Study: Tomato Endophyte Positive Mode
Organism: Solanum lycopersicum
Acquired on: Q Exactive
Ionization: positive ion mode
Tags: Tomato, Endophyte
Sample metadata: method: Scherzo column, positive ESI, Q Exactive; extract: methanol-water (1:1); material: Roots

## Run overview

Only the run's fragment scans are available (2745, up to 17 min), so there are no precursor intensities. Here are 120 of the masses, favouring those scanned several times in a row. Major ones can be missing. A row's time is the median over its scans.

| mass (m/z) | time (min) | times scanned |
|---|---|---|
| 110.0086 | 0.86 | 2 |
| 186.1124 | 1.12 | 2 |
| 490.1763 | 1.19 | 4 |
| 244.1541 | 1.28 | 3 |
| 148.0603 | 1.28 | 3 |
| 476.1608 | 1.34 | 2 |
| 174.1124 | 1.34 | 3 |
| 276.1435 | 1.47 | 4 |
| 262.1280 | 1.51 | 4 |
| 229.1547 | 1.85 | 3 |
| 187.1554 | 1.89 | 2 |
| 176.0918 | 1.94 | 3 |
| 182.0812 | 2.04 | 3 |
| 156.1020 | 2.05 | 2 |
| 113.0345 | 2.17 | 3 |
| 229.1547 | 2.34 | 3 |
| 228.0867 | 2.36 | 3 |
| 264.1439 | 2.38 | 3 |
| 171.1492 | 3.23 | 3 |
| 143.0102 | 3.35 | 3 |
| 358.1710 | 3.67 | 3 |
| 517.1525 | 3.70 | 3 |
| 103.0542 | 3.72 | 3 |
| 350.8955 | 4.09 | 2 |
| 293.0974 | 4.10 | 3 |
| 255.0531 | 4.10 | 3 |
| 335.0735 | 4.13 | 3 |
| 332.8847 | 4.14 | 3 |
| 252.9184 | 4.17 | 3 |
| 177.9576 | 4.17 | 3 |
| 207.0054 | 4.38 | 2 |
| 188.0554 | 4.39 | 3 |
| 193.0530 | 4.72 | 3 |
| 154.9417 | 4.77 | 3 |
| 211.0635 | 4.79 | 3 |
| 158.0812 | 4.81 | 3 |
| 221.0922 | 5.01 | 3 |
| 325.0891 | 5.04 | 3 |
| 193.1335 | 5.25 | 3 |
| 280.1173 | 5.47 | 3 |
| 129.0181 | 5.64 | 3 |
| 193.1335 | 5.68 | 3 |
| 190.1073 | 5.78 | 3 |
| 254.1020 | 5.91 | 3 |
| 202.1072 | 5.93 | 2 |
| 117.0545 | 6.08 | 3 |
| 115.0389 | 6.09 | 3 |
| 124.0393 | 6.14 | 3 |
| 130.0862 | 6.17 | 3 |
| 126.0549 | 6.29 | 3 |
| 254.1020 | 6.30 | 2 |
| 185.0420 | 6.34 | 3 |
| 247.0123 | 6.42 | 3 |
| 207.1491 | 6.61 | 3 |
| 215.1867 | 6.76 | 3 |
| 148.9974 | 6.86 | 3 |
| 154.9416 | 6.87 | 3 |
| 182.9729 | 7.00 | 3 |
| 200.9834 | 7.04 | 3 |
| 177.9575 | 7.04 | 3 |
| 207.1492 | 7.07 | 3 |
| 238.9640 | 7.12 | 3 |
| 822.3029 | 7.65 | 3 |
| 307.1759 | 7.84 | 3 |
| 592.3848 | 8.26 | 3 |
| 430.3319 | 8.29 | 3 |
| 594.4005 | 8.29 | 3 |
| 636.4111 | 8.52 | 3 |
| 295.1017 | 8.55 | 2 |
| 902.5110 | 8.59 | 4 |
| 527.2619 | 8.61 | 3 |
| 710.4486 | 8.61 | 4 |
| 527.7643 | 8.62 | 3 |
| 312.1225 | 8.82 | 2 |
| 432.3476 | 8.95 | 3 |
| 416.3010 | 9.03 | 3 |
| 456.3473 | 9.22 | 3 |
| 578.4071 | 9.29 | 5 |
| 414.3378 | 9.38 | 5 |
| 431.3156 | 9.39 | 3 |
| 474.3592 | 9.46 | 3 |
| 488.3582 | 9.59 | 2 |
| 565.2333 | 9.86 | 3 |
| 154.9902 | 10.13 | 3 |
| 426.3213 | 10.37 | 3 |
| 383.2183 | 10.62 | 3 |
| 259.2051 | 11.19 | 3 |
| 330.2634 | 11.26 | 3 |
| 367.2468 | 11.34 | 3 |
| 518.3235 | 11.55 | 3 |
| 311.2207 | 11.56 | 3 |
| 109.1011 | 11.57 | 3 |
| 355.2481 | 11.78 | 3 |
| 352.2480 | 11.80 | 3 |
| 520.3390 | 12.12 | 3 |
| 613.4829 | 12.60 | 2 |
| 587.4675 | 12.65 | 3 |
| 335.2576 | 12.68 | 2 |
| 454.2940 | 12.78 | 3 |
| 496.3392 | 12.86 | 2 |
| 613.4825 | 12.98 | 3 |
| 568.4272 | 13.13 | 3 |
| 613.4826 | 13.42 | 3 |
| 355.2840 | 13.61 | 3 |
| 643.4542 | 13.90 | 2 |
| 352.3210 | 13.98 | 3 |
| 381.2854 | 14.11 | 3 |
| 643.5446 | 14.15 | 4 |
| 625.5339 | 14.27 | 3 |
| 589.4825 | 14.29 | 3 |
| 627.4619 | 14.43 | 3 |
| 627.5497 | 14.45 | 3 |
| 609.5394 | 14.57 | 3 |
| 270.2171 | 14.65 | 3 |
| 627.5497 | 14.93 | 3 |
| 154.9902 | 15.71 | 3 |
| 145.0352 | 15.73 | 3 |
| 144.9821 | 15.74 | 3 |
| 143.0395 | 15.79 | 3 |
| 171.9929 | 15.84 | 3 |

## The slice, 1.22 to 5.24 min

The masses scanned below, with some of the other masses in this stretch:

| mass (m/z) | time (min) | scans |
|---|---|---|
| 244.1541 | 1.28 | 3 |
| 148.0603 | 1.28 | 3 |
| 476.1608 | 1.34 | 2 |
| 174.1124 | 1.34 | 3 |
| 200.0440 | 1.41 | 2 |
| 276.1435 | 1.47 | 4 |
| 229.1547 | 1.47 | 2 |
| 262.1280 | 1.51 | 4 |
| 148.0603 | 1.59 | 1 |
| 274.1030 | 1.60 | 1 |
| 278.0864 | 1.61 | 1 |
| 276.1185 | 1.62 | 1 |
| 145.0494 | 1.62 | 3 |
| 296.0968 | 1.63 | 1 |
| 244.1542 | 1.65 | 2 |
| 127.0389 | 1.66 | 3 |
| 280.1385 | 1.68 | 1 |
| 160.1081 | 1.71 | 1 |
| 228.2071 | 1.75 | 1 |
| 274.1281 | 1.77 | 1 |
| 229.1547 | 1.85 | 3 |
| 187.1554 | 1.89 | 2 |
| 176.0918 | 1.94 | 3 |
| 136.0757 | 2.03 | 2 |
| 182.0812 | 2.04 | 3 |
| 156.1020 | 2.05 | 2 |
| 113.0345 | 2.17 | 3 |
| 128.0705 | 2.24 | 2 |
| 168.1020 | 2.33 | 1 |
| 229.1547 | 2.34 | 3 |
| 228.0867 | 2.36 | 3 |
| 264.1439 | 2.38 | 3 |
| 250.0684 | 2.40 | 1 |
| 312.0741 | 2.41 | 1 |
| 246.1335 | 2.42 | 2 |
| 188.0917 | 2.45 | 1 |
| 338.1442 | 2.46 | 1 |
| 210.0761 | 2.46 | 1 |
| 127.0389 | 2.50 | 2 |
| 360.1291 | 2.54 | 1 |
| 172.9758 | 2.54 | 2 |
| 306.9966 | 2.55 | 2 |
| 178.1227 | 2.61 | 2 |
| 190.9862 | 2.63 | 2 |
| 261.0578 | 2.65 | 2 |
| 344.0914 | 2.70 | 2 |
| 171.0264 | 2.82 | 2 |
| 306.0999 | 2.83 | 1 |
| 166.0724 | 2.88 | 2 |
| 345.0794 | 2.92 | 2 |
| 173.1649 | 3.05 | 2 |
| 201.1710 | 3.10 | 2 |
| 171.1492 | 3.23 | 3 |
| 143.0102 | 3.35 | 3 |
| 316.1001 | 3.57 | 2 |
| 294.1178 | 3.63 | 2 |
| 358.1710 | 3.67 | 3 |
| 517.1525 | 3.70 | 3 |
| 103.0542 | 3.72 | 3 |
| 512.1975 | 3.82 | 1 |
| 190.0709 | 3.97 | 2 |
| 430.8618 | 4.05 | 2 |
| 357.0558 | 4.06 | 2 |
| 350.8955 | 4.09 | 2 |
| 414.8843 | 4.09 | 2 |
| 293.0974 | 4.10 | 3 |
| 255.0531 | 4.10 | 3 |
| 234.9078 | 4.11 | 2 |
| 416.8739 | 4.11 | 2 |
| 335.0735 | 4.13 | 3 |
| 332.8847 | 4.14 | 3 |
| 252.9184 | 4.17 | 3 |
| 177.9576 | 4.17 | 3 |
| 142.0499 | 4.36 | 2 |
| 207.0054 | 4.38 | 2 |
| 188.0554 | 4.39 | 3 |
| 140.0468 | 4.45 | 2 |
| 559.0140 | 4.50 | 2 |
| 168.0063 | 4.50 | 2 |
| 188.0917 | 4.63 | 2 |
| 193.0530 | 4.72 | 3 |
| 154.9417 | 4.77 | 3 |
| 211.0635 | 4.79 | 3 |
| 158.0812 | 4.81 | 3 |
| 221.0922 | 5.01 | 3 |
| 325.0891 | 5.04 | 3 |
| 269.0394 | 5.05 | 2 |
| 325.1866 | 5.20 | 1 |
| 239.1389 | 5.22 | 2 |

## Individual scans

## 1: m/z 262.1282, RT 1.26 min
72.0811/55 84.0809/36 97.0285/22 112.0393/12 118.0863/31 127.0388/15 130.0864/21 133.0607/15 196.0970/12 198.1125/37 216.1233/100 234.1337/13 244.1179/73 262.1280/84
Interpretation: Composition C11H20NO6+; not identified further. Estimated probability 1.00. Class: Carboxylic acids and derivatives.
Peak assignments: 262.1280 = C11H20NO6+ (precursor); 244.1179 = C11H18NO5+; 234.1337 = C10H20NO5+; 216.1233 = C10H18NO4+; 198.1125 = C10H16NO3+; 196.0970 = C10H14NO3+; 130.0864 = C6H12NO2+; 127.0388 = C6H7O3+; 118.0863 = C5H12NO2+; 112.0393 = C5H6NO2+; 97.0285 = C5H5O2+; 84.0809 = C5H10N+; 72.0811 = C4H10N+

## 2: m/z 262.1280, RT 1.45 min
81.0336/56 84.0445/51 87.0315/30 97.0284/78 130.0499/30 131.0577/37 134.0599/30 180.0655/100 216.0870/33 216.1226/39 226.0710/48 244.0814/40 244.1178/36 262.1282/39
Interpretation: Composition C11H20NO6+; not identified further. Estimated probability 0.98. Class: Carboxylic acids and derivatives.
Peak assignments: 262.1282 = C11H20NO6+ (precursor); 244.1178 = C11H18NO5+; 216.1226 = C10H18NO4+; 216.0870 = C9H14NO5+; 180.0655 = C9H10NO3+; 134.0599 = C8H8NO+; 130.0499 = C5H8NO3+; 97.0284 = C5H5O2+; 84.0445 = C4H6NO+; 81.0336 = C5H5O+

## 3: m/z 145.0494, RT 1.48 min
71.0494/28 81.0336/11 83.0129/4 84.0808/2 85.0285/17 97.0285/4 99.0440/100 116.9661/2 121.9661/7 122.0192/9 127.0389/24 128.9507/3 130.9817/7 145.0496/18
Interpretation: Composition C6H9O4+; not identified further. Estimated probability 1.00.
Peak assignments: 145.0496 = C6H9O4+ (precursor); 127.0389 = C6H7O3+; 99.0440 = C5H7O2+; 85.0285 = C4H5O2+; 81.0336 = C5H5O+; 71.0494 = C4H7O+

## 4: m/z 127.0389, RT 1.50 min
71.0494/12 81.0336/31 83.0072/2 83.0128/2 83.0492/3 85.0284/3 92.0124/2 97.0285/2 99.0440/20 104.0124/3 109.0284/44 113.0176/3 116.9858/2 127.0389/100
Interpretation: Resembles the [M+H]+ spectrum of a known compound (Cc1cc(O)c(C)o1, m/z 113.0597); the precursor differs by +O -H2. Formula C6H6O3, [M+H]+. The link is tentative.
Peak assignments: 127.0389 = C6H7O3+ (precursor); 109.0284 = C6H5O2+; 99.0440 = C5H7O2+; 85.0284 = C4H5O2+; 83.0128 = C4H3O2+; 81.0336 = C5H5O+; 71.0494 = C4H7O+

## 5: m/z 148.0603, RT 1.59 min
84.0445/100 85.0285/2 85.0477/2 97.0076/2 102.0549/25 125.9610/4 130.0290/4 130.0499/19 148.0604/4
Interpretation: [M+H]+, C5H9NO4, NC(CCC(=O)O)C(=O)O, glutamic acid [level 2]. (Organic acids and derivatives > Carboxylic acids and derivatives).
Peak assignments: 148.0604 = C5H10NO4+ (precursor); 130.0499 = C5H8NO3+; 102.0549 = C4H8NO2+; 85.0285 = C4H5O2+; 84.0445 = C4H6NO+

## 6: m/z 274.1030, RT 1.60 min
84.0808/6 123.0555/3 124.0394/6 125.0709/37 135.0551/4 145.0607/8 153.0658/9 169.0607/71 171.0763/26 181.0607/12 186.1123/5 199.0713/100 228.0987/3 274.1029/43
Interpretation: C10H16N3O6+; most likely C10H15N3O6 as [M+H]+. No structure assigned. Estimated probability 0.86. Class: Carboxylic acids and derivatives.
Peak assignments: 274.1029 = C10H16N3O6+ (precursor); 199.0713 = C8H11N2O4+; 186.1123 = C9H16NO3+; 181.0607 = C8H9N2O3+; 171.0763 = C7H11N2O3+; 169.0607 = C7H9N2O3+; 153.0658 = C7H9N2O2+; 145.0607 = C5H9N2O3+; 135.0551 = C7H7N2O+; 125.0709 = C6H9N2O+; 124.0394 = C6H6NO2+; 84.0808 = C5H10N+

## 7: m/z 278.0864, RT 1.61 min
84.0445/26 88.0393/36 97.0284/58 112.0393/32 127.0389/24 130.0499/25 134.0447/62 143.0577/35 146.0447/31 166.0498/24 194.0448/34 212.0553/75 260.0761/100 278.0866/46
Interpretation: Composition C10H16NO8+; not identified further. Estimated probability 0.98. Class: Carboxylic acids and derivatives.
Peak assignments: 278.0866 = C10H16NO8+ (precursor); 260.0761 = C10H14NO7+; 212.0553 = C9H10NO5+; 194.0448 = C9H8NO4+; 166.0498 = C8H8NO3+; 146.0447 = C5H8NO4+; 134.0447 = C4H8NO4+; 130.0499 = C5H8NO3+; 127.0389 = C6H7O3+; 112.0393 = C5H6NO2+; 97.0284 = C5H5O2+; 88.0393 = C3H6NO2+; 84.0445 = C4H6NO+

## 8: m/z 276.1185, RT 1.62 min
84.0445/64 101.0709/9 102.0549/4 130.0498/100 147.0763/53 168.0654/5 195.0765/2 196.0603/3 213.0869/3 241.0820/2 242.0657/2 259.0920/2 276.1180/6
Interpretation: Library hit: gamma-Glutamylglutamine; C10H17N3O6; [M+H]+; NC(=O)CCC(NC(=O)CCC(N)C(=O)O)C(=O)O. The spectrum does not separate it from Glu-Gln (NC(=O)CCC(NC(=O)C(N)CCC(=O)O)C(=O)O). Belongs to Carboxylic acids and derivatives.
Peak assignments: 276.1180 = C10H18N3O6+ (precursor); 259.0920 = C10H15N2O6+; 241.0820 = C10H13N2O5+; 213.0869 = C9H13N2O4+; 196.0603 = C9H10NO4+; 195.0765 = C9H11N2O3+; 168.0654 = C8H10NO3+; 147.0763 = C5H11N2O3+; 130.0498 = C5H8NO3+; 102.0549 = C4H8NO2+; 101.0709 = C4H9N2O+; 84.0445 = C4H6NO+

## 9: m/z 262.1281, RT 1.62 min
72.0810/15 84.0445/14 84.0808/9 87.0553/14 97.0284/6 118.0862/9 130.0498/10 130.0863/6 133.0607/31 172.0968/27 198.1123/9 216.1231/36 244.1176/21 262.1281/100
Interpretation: Composition C11H20NO6+; not identified further. Estimated probability 1.00. Class: Carboxylic acids and derivatives.
Peak assignments: 262.1281 = C11H20NO6+ (precursor); 244.1176 = C11H18NO5+; 216.1231 = C10H18NO4+; 198.1123 = C10H16NO3+; 172.0968 = C8H14NO3+; 130.0863 = C6H12NO2+; 130.0498 = C5H8NO3+; 118.0862 = C5H12NO2+; 97.0284 = C5H5O2+; 84.0808 = C5H10N+; 84.0445 = C4H6NO+; 72.0810 = C4H10N+
Ranked candidates for C11H21NO7 [M+H-H2O]+: N-(1-Deoxy-1-fructosyl)valine, CC(C)C(NCC1(O)OC(CO)C(O)C1O)C(=O)O: 0.14; CC(C)C(NCC(=O)C(O)C(O)C(O)CO)C(=O)O: 0.10; N-(1-deoxy-fructopyranos-1-yl)-valine betaine, CC(C)C(NCC1(O)OCC(O)C(O)C1O)C(=O)O: 0.04; none of these: 0.72

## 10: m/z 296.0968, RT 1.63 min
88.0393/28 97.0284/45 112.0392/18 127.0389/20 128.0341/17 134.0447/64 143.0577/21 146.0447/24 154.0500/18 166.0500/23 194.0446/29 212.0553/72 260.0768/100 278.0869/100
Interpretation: C10H18NO9+; most likely C10H17NO9 as [M+H]+. No structure assigned. Estimated probability 1.00. Class: Carboxylic acids and derivatives.
Peak assignments: 278.0869 = C10H16NO8+; 260.0768 = C10H14NO7+; 212.0553 = C9H10NO5+; 194.0446 = C9H8NO4+; 166.0500 = C8H8NO3+; 154.0500 = C7H8NO3+; 146.0447 = C5H8NO4+; 134.0447 = C4H8NO4+; 128.0341 = C5H6NO3+; 127.0389 = C6H7O3+; 112.0392 = C5H6NO2+; 97.0284 = C5H5O2+; 88.0393 = C3H6NO2+
Ranked candidates for C10H17NO9 [M+H]+: O=C(O)CC(NCC(=O)C(O)C(O)C(O)CO)C(=O)O: 0.27; O=C(O)CC(NCC1(O)OC(CO)C(O)C1O)C(=O)O: 0.06; none of these: 0.67

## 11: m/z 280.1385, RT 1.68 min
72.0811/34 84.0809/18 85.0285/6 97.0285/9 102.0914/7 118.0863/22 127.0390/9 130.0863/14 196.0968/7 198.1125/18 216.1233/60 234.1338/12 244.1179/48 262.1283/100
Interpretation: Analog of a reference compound (CC(C)(C)C(N)C(=O)OCC(=O)C(O)C(O)C(O)CO); mass difference -14.0157, -CH2. So [M+H]+ of C11H21NO7. Suggests one CH2 fewer (demethylated form or lower homolog). The scaffold is a hypothesis.
Peak assignments: 262.1283 = C11H20NO6+; 244.1179 = C11H18NO5+; 234.1338 = C10H20NO5+; 216.1233 = C10H18NO4+; 198.1125 = C10H16NO3+; 196.0968 = C10H14NO3+; 130.0863 = C6H12NO2+; 118.0863 = C5H12NO2+; 102.0914 = C5H12NO+; 97.0285 = C5H5O2+; 85.0285 = C4H5O2+; 84.0809 = C5H10N+; 72.0811 = C4H10N+

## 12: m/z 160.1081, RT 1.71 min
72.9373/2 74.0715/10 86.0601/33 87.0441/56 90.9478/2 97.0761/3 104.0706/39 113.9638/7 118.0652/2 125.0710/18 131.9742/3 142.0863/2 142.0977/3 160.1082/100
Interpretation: C6H14N3O2+; most likely C6H13N3O2 as [M+H]+. No structure assigned. Estimated probability 0.99. Class: Carboxylic acids and derivatives.
Peak assignments: 160.1082 = C6H14N3O2+ (precursor); 142.0977 = C6H12N3O+; 125.0710 = C6H9N2O+; 104.0706 = C4H10NO2+; 97.0761 = C5H9N2+; 87.0441 = C4H7O2+; 86.0601 = C4H8NO+
Ranked candidates for C6H13N3O2 [M+H]+: 4-[(N'-methylcarbamimidoyl)amino]butanoic acid, CN=C(N)NCCCC(=O)O: 0.48; none of these: 0.52

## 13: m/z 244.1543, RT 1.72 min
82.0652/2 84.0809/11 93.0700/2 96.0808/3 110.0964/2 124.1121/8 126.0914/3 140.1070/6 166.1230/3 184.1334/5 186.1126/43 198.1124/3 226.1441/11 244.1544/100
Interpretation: Composition C12H22NO4+; not identified further. Estimated probability 1.00.
Peak assignments: 244.1544 = C12H22NO4+ (precursor); 226.1441 = C12H20NO3+; 198.1124 = C10H16NO3+; 186.1126 = C9H16NO3+; 184.1334 = C10H18NO2+; 166.1230 = C10H16NO+; 140.1070 = C8H14NO+; 126.0914 = C7H12NO+; 124.1121 = C8H14N+; 110.0964 = C7H12N+; 96.0808 = C6H10N+; 93.0700 = C7H9+; 84.0809 = C5H10N+; 82.0652 = C5H8N+

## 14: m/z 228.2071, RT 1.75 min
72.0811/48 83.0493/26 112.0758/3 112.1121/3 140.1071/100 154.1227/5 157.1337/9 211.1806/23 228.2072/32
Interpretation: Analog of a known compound (CCCC(=O)NCCCCNCCCN); mass difference +12.0000, +C. That gives C12H25N3O ([M+H]+). The formula is firmer than the structure.
Peak assignments: 228.2072 = C12H26N3O+ (precursor); 211.1806 = C12H23N2O+; 157.1337 = C8H17N2O+; 154.1227 = C9H16NO+; 140.1071 = C8H14NO+; 112.1121 = C7H14N+; 112.0758 = C6H10NO+; 83.0493 = C5H7O+; 72.0811 = C4H10N+

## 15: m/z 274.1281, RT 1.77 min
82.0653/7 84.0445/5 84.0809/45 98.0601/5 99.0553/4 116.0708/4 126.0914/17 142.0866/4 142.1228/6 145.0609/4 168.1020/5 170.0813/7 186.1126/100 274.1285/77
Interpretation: Tentative composition C12H20NO6+. Estimated probability 0.68.
Peak assignments: 274.1285 = C12H20NO6+ (precursor); 186.1126 = C9H16NO3+; 170.0813 = C8H12NO3+; 168.1020 = C9H14NO2+; 142.1228 = C8H16NO+; 142.0866 = C7H12NO2+; 126.0914 = C7H12NO+; 98.0601 = C5H8NO+; 84.0809 = C5H10N+; 84.0445 = C4H6NO+; 82.0653 = C5H8N+

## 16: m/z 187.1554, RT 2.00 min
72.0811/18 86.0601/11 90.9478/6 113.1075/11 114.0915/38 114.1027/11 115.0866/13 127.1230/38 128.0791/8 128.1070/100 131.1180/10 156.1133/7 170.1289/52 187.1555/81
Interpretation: [M+H]+ of C8H18N4O. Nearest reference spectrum C3:0 Agmatine, CCC(=O)NCCCCN=C(N)N; the fit is partial, so an isomer is as likely. Compound class: Organic acids and derivatives > Carboxylic acids and derivatives.
Peak assignments: 187.1555 = C8H19N4O+ (precursor); 170.1289 = C8H16N3O+; 128.1070 = C7H14NO+; 127.1230 = C7H15N2+; 115.0866 = C5H11N2O+; 114.1027 = C5H12N3+; 86.0601 = C4H8NO+; 72.0811 = C4H10N+

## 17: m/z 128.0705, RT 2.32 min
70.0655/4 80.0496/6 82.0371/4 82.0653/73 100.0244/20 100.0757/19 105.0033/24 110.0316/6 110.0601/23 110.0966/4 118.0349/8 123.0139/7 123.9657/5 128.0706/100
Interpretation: Composition C6H10NO2+; not identified further. Estimated probability 0.97.
Peak assignments: 128.0706 = C6H10NO2+ (precursor); 110.0601 = C6H8NO+; 100.0757 = C5H10NO+; 82.0653 = C5H8N+; 80.0496 = C5H6N+; 70.0655 = C4H8N+

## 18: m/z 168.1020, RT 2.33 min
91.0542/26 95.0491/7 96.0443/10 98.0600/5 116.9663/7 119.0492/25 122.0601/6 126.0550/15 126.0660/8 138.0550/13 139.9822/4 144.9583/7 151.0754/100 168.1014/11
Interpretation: C9H14NO2+; most likely C9H13NO2 as [M+H]+. No structure assigned. Estimated probability 0.95. Class: Phenols.
Peak assignments: 168.1014 = C9H14NO2+ (precursor); 151.0754 = C9H11O2+; 138.0550 = C7H8NO2+; 126.0550 = C6H8NO2+; 122.0601 = C7H8NO+; 119.0492 = C8H7O+; 98.0600 = C5H8NO+; 96.0443 = C5H6NO+; 95.0491 = C6H7O+; 91.0542 = C7H7+
Ranked candidates for C9H13NO2 [M+H]+: 5-(2-Aminoethyl)-2-methoxyphenol, COc1ccc(CCN)cc1O: 0.44; 3-methoxytyramine, COc1cc(CCN)ccc1O: 0.06; none of these: 0.50

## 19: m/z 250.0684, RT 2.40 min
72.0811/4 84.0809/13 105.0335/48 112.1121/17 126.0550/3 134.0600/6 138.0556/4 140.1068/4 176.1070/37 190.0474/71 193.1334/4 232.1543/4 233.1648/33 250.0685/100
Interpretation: Composition C10H13NNaO5+; not identified further. This ion alone may not settle the call. Estimated probability 0.97.
Peak assignments: 250.0685 = C10H13NNaO5+ (precursor); 190.0474 = C8H9NNaO3+; 138.0556 = C7H8NO2+; 134.0600 = C8H8NO+; 126.0550 = C6H8NO2+; 105.0335 = C7H5O+; 84.0809 = C5H10N+; 72.0811 = C4H10N+

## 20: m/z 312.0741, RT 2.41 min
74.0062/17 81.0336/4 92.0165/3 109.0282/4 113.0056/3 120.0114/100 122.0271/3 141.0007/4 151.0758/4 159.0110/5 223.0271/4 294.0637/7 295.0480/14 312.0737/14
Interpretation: The ion is best explained as C10H18NO8S+.
Peak assignments: 312.0737 = C10H18NO8S+ (precursor); 295.0480 = C10H15O8S+; 294.0637 = C10H16NO7S+; 223.0271 = C7H11O6S+; 159.0110 = C6H7O3S+; 120.0114 = C3H6NO2S+; 74.0062 = C2H4NS+

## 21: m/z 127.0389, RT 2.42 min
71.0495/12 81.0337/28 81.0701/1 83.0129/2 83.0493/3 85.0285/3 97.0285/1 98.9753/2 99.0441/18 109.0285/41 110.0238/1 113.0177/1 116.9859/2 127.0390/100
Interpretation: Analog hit: a known compound | Cc1cc(O)c(C)o1 | [M+H]+ | delta +13.9793 | +O -H2. That gives C6H6O3 ([M+H]+). Suggests CH2 oxidized to a carbonyl. The link is tentative.
Peak assignments: 127.0390 = C6H7O3+ (precursor); 109.0285 = C6H5O2+; 99.0441 = C5H7O2+; 85.0285 = C4H5O2+; 83.0129 = C4H3O2+; 81.0337 = C5H5O+; 71.0495 = C4H7O+

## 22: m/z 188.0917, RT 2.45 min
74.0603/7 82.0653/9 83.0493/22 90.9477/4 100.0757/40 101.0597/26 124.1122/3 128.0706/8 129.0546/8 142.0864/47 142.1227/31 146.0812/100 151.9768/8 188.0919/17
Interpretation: Composition C8H14NO4+; not identified further. Estimated probability 1.00.
Peak assignments: 188.0919 = C8H14NO4+ (precursor); 146.0812 = C6H12NO3+; 142.0864 = C7H12NO2+; 129.0546 = C6H9O3+; 128.0706 = C6H10NO2+; 101.0597 = C5H9O2+; 100.0757 = C5H10NO+; 83.0493 = C5H7O+; 82.0653 = C5H8N+; 74.0603 = C3H8NO+

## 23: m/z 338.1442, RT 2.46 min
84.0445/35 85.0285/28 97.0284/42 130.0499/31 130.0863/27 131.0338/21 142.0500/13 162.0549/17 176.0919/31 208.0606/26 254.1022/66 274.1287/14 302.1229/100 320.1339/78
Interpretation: C13H24NO9+; most likely C13H23NO9 as [M+H]+. No structure assigned. Estimated probability 0.99. Class: Carboxylic acids and derivatives.
Peak assignments: 320.1339 = C13H22NO8+; 302.1229 = C13H20NO7+; 274.1287 = C12H20NO6+; 254.1022 = C12H16NO5+; 208.0606 = C10H10NO4+; 176.0919 = C7H14NO4+; 162.0549 = C9H8NO2+; 142.0500 = C6H8NO3+; 131.0338 = C5H7O4+; 130.0863 = C6H12NO2+; 130.0499 = C5H8NO3+; 97.0284 = C5H5O2+; 85.0285 = C4H5O2+; 84.0445 = C4H6NO+
Ranked candidates for C13H23NO9 [M+H]+: CCOC(=O)CCC(NCC(=O)C(O)C(O)C(O)CO)C(=O)O (in silico): 0.15; none of these: 0.85

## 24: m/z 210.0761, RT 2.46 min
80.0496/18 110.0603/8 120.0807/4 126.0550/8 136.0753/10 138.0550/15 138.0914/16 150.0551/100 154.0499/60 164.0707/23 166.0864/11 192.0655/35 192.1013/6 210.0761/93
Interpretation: Composition C10H12NO4+; not identified further. Estimated probability 0.99.
Peak assignments: 210.0761 = C10H12NO4+ (precursor); 192.0655 = C10H10NO3+; 166.0864 = C9H12NO2+; 164.0707 = C9H10NO2+; 154.0499 = C7H8NO3+; 150.0551 = C8H8NO2+; 138.0914 = C8H12NO+; 138.0550 = C7H8NO2+; 136.0753 = C8H10NO+; 126.0550 = C6H8NO2+; 110.0603 = C6H8NO+; 80.0496 = C5H6N+

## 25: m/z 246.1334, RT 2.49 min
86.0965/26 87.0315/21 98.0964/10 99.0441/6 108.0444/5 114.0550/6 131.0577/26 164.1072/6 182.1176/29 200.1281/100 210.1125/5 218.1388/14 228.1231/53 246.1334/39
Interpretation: Composition C11H20NO5+; not identified further. Estimated probability 1.00. Class: Carboxylic acids and derivatives.
Peak assignments: 246.1334 = C11H20NO5+ (precursor); 228.1231 = C11H18NO4+; 218.1388 = C10H20NO4+; 210.1125 = C11H16NO3+; 200.1281 = C10H18NO3+; 182.1176 = C10H16NO2+; 164.1072 = C10H14NO+; 114.0550 = C5H8NO2+; 108.0444 = C6H6NO+; 99.0441 = C5H7O2+; 98.0964 = C6H12N+; 86.0965 = C5H12N+

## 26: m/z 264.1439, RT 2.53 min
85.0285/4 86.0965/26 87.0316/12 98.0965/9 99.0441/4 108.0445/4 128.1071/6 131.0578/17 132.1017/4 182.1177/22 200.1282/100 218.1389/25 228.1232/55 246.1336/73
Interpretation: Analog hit: a known compound | CC(C)CC(NC(C=O)C(O)C(O)C(O)CO)C(=O)O | [M+H]+ | delta -30.0106 | -CH2O. Likely C11H21NO6, observed as [M+H]+. The formula is firmer than the structure.
Peak assignments: 246.1336 = C11H20NO5+; 228.1232 = C11H18NO4+; 218.1389 = C10H20NO4+; 200.1282 = C10H18NO3+; 182.1177 = C10H16NO2+; 132.1017 = C6H14NO2+; 128.1071 = C7H14NO+; 99.0441 = C5H7O2+; 98.0965 = C6H12N+; 86.0965 = C5H12N+; 85.0285 = C4H5O2+

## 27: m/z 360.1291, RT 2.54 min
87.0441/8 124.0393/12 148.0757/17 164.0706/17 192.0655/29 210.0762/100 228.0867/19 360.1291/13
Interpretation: Composition C15H22NO9+; not identified further. Estimated probability 0.94.
Peak assignments: 360.1291 = C15H22NO9+ (precursor); 228.0867 = C10H14NO5+; 210.0762 = C10H12NO4+; 192.0655 = C10H10NO3+; 164.0706 = C9H10NO2+; 148.0757 = C9H10NO+; 124.0393 = C6H6NO2+; 87.0441 = C4H7O2+

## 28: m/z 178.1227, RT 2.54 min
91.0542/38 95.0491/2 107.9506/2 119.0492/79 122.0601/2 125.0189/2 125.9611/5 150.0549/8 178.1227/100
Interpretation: Composition C11H16NO+; not identified further. Estimated probability 1.00.
Peak assignments: 178.1227 = C11H16NO+ (precursor); 119.0492 = C8H7O+; 91.0542 = C7H7+
Ranked candidates for C11H16NO [M]+: [(E)-2-(4-hydroxyphenyl)ethenyl]-trimethylazanium, C[N+](C)(C)C=Cc1ccc(O)cc1: 0.12; trimethyl(phenacyl)azanium, C[N+](C)(C)CC(=O)c1ccccc1: 0.10; trimethyl-(4-methylbenzoyl)azanium, Cc1ccc(C(=O)[N+](C)(C)C)cc1: 0.06; (2-formylphenyl)methyl-trimethylazanium, C[N+](C)(C)Cc1ccccc1C=O: 0.05; none of these: 0.67

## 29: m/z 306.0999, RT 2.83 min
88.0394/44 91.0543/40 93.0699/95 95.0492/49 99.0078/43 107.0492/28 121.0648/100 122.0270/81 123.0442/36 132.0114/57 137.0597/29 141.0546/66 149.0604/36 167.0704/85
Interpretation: C12H20NO6S+; most likely C12H19NO6S as [M+H]+. No structure assigned. Estimated probability 0.97. Class: Carboxylic acids and derivatives.
Peak assignments: 167.0704 = C9H11O3+; 149.0604 = C9H9O2+; 141.0546 = C7H9O3+; 137.0597 = C8H9O2+; 132.0114 = C4H6NO2S+; 123.0442 = C7H7O2+; 122.0270 = C3H8NO2S+; 121.0648 = C8H9O+; 107.0492 = C7H7O+; 99.0078 = C4H3O3+; 95.0492 = C6H7O+; 93.0699 = C7H9+; 91.0543 = C7H7+; 88.0394 = C3H6NO2+

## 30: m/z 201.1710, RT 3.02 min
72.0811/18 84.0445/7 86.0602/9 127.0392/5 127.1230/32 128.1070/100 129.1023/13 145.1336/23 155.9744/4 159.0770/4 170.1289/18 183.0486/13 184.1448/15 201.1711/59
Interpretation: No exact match. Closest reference: C3:0 Agmatine, CCC(=O)NCCCCN=C(N)N ([M+H]+ 187.1553), shifted by +14.0157 (+CH2). Formula C9H20N4O, [M+H]+. The formula is firmer than the structure.
Peak assignments: 201.1711 = C9H21N4O+ (precursor); 184.1448 = C9H18N3O+; 170.1289 = C8H16N3O+; 145.1336 = C7H17N2O+; 129.1023 = C6H13N2O+; 128.1070 = C7H14NO+; 127.1230 = C7H15N2+; 86.0602 = C4H8NO+; 72.0811 = C4H10N+

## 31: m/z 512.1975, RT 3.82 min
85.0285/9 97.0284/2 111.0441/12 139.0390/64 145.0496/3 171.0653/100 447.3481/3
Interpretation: C20H34NO14+; most likely C20H30O14 as [M+NH4]+. No structure assigned. Estimated probability 0.99. Class: Organooxygen compounds.
Peak assignments: 171.0653 = C8H11O4+; 139.0390 = C7H7O3+; 111.0441 = C6H7O2+; 85.0285 = C4H5O2+

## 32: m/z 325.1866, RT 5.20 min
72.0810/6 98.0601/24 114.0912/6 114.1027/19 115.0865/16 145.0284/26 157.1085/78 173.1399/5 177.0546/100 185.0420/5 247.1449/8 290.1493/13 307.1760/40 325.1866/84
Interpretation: C15H25N4O4+; most likely C15H24N4O4 as [M+H]+. No structure assigned. Estimated probability 0.98.
Peak assignments: 325.1866 = C15H25N4O4+ (precursor); 307.1760 = C15H23N4O3+; 290.1493 = C15H20N3O3+; 247.1449 = C14H19N2O2+; 177.0546 = C10H9O3+; 173.1399 = C7H17N4O+; 157.1085 = C6H13N4O+; 145.0284 = C9H5O2+; 115.0865 = C5H11N2O+; 114.1027 = C5H12N3+; 114.0912 = C6H12NO+; 98.0601 = C5H8NO+; 72.0810 = C4H10N+
Ranked candidates for C15H24N4O4 [M+H]+: COc1cc(C(O)CC(=O)NCCCCNC(=N)N)ccc1O (in silico): 0.19; none of these: 0.81

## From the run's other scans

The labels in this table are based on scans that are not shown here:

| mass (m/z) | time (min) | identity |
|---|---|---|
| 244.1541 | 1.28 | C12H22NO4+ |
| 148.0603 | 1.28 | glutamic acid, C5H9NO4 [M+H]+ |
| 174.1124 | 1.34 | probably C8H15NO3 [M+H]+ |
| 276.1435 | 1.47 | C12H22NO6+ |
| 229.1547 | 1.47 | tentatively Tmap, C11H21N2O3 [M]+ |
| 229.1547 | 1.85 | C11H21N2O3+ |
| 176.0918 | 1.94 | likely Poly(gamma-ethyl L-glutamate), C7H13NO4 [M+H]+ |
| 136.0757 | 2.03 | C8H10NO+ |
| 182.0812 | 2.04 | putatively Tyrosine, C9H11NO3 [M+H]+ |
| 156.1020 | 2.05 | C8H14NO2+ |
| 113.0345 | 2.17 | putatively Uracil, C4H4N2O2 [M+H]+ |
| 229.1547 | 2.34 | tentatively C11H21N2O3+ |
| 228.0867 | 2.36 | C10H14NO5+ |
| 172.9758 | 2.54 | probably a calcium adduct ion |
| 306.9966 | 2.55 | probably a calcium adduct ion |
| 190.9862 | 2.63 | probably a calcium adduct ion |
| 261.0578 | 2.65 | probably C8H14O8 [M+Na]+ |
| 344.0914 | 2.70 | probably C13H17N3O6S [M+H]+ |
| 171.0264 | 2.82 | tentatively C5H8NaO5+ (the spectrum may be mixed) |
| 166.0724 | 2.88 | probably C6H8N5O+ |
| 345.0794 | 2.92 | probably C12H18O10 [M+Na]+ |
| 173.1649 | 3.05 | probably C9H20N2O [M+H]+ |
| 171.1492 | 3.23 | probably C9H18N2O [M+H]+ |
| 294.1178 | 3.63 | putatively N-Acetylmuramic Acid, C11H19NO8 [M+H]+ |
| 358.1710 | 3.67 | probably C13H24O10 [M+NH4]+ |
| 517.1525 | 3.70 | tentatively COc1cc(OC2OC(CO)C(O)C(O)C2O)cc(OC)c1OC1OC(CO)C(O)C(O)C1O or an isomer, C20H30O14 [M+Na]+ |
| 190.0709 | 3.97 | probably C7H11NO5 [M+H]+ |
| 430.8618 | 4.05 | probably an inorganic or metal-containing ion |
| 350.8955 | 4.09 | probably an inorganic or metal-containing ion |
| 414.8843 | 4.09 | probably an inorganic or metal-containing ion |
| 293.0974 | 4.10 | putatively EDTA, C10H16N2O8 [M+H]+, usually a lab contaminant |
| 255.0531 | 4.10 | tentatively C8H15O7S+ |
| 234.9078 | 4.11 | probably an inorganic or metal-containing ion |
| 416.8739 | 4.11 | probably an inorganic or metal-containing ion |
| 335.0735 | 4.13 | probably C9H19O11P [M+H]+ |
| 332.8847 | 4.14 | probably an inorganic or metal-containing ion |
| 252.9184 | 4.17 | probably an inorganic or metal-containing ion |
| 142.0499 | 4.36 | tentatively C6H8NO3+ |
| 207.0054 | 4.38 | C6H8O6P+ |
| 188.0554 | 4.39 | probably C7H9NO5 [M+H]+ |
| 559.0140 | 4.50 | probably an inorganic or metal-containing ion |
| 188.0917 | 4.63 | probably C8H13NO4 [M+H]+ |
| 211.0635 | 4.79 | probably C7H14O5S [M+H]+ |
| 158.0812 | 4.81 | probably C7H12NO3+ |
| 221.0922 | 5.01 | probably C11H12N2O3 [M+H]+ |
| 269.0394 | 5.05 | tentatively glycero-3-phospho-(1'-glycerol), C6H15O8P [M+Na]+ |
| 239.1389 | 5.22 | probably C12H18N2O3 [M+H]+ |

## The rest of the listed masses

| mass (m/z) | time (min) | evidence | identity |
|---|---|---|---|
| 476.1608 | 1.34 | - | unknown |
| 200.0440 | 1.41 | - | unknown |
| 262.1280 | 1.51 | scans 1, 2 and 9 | C11H20NO6+ |
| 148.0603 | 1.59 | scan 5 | putatively glutamic acid, C5H9NO4 [M+H]+ |
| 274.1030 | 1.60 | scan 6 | probably C10H15N3O6 [M+H]+ |
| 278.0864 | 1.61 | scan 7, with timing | probably [M+H-H2O]+ of the molecule that gives 296.0968 (C10H17NO9) |
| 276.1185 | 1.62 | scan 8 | putatively gamma-Glutamylglutamine or an isomer, C10H17N3O6 [M+H]+ |
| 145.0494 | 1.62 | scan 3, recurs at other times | C6H9O4+ (perhaps background, or a peak's tail) |
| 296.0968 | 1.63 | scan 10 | probably C10H17NO9 [M+H]+ |
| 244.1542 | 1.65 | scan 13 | C12H22NO4+ |
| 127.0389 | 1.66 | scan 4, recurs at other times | probably C6H6O3 [M+H]+ (perhaps background, or a peak's tail) |
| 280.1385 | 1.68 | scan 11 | probably C11H21NO7 [M+H]+ |
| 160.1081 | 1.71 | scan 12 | probably C6H13N3O2 [M+H]+ |
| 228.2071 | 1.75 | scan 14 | probably C12H25N3O [M+H]+ |
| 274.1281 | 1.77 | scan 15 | tentatively C12H20NO6+ |
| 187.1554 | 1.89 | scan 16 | tentatively C3:0 Agmatine or an isomer, C8H18N4O [M+H]+ |
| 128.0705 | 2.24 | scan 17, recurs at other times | C6H10NO2+ (perhaps background, or a peak's tail) |
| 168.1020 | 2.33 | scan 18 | probably C9H13NO2 [M+H]+ |
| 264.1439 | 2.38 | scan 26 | probably C11H21NO6 [M+H]+ |
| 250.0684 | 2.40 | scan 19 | probably C10H13NNaO5+ |
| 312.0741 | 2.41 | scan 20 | C10H18NO8S+ |
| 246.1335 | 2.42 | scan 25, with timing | probably [M+H-H2O]+ of the molecule that gives 264.1439 (C11H21NO6) |
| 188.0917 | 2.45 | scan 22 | C8H14NO4+ |
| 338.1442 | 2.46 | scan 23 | probably C13H23NO9 [M+H]+ |
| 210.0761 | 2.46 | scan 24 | C10H12NO4+ |
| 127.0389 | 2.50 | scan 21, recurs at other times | probably C6H6O3 [M+H]+ (perhaps background, or a peak's tail) |
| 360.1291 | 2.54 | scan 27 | C15H22NO9+ |
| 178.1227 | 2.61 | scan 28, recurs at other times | C11H16NO+ (perhaps background, or a peak's tail) |
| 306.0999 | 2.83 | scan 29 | probably C12H19NO6S [M+H]+ |
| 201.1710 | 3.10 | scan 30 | probably C9H20N4O [M+H]+ |
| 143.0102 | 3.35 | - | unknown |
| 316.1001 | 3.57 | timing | probably [M+Na]+ of the molecule that gives 294.1178 (putatively N-Acetylmuramic Acid) |
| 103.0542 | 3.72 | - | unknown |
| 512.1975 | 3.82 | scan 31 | probably C20H30O14 [M+NH4]+ |
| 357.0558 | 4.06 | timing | probably [M+Na]+ of the molecule that gives 335.0735 (C9H19O11P) |
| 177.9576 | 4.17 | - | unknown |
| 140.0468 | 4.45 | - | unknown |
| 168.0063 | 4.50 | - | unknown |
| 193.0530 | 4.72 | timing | probably [M+H-H2O]+ of the molecule that gives 211.0635 (C7H14O5S) |
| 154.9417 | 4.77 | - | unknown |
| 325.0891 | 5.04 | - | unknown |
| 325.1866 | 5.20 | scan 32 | probably C15H24N4O4 [M+H]+ |

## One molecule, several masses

- At 1.63 min, 2 masses probably come from one molecule, C10H17NO9: 296.0968 [M+H]+ and 278.0864 [M+H-H2O]+.
- At 2.38 min, 2 masses probably come from one molecule, C11H21NO6: 264.1439 [M+H]+ and 246.1335 [M+H-H2O]+.
- At 3.63 min, 2 masses probably come from one molecule, putatively N-Acetylmuramic Acid (C11H19NO8): 294.1178 [M+H]+ and 316.1001 [M+Na]+.
- At 4.13 min, 2 masses probably come from one molecule, C9H19O11P: 335.0735 [M+H]+ and 357.0558 [M+Na]+.
- At 4.79 min, 2 masses probably come from one molecule, C7H14O5S: 211.0635 [M+H]+ and 193.0530 [M+H-H2O]+.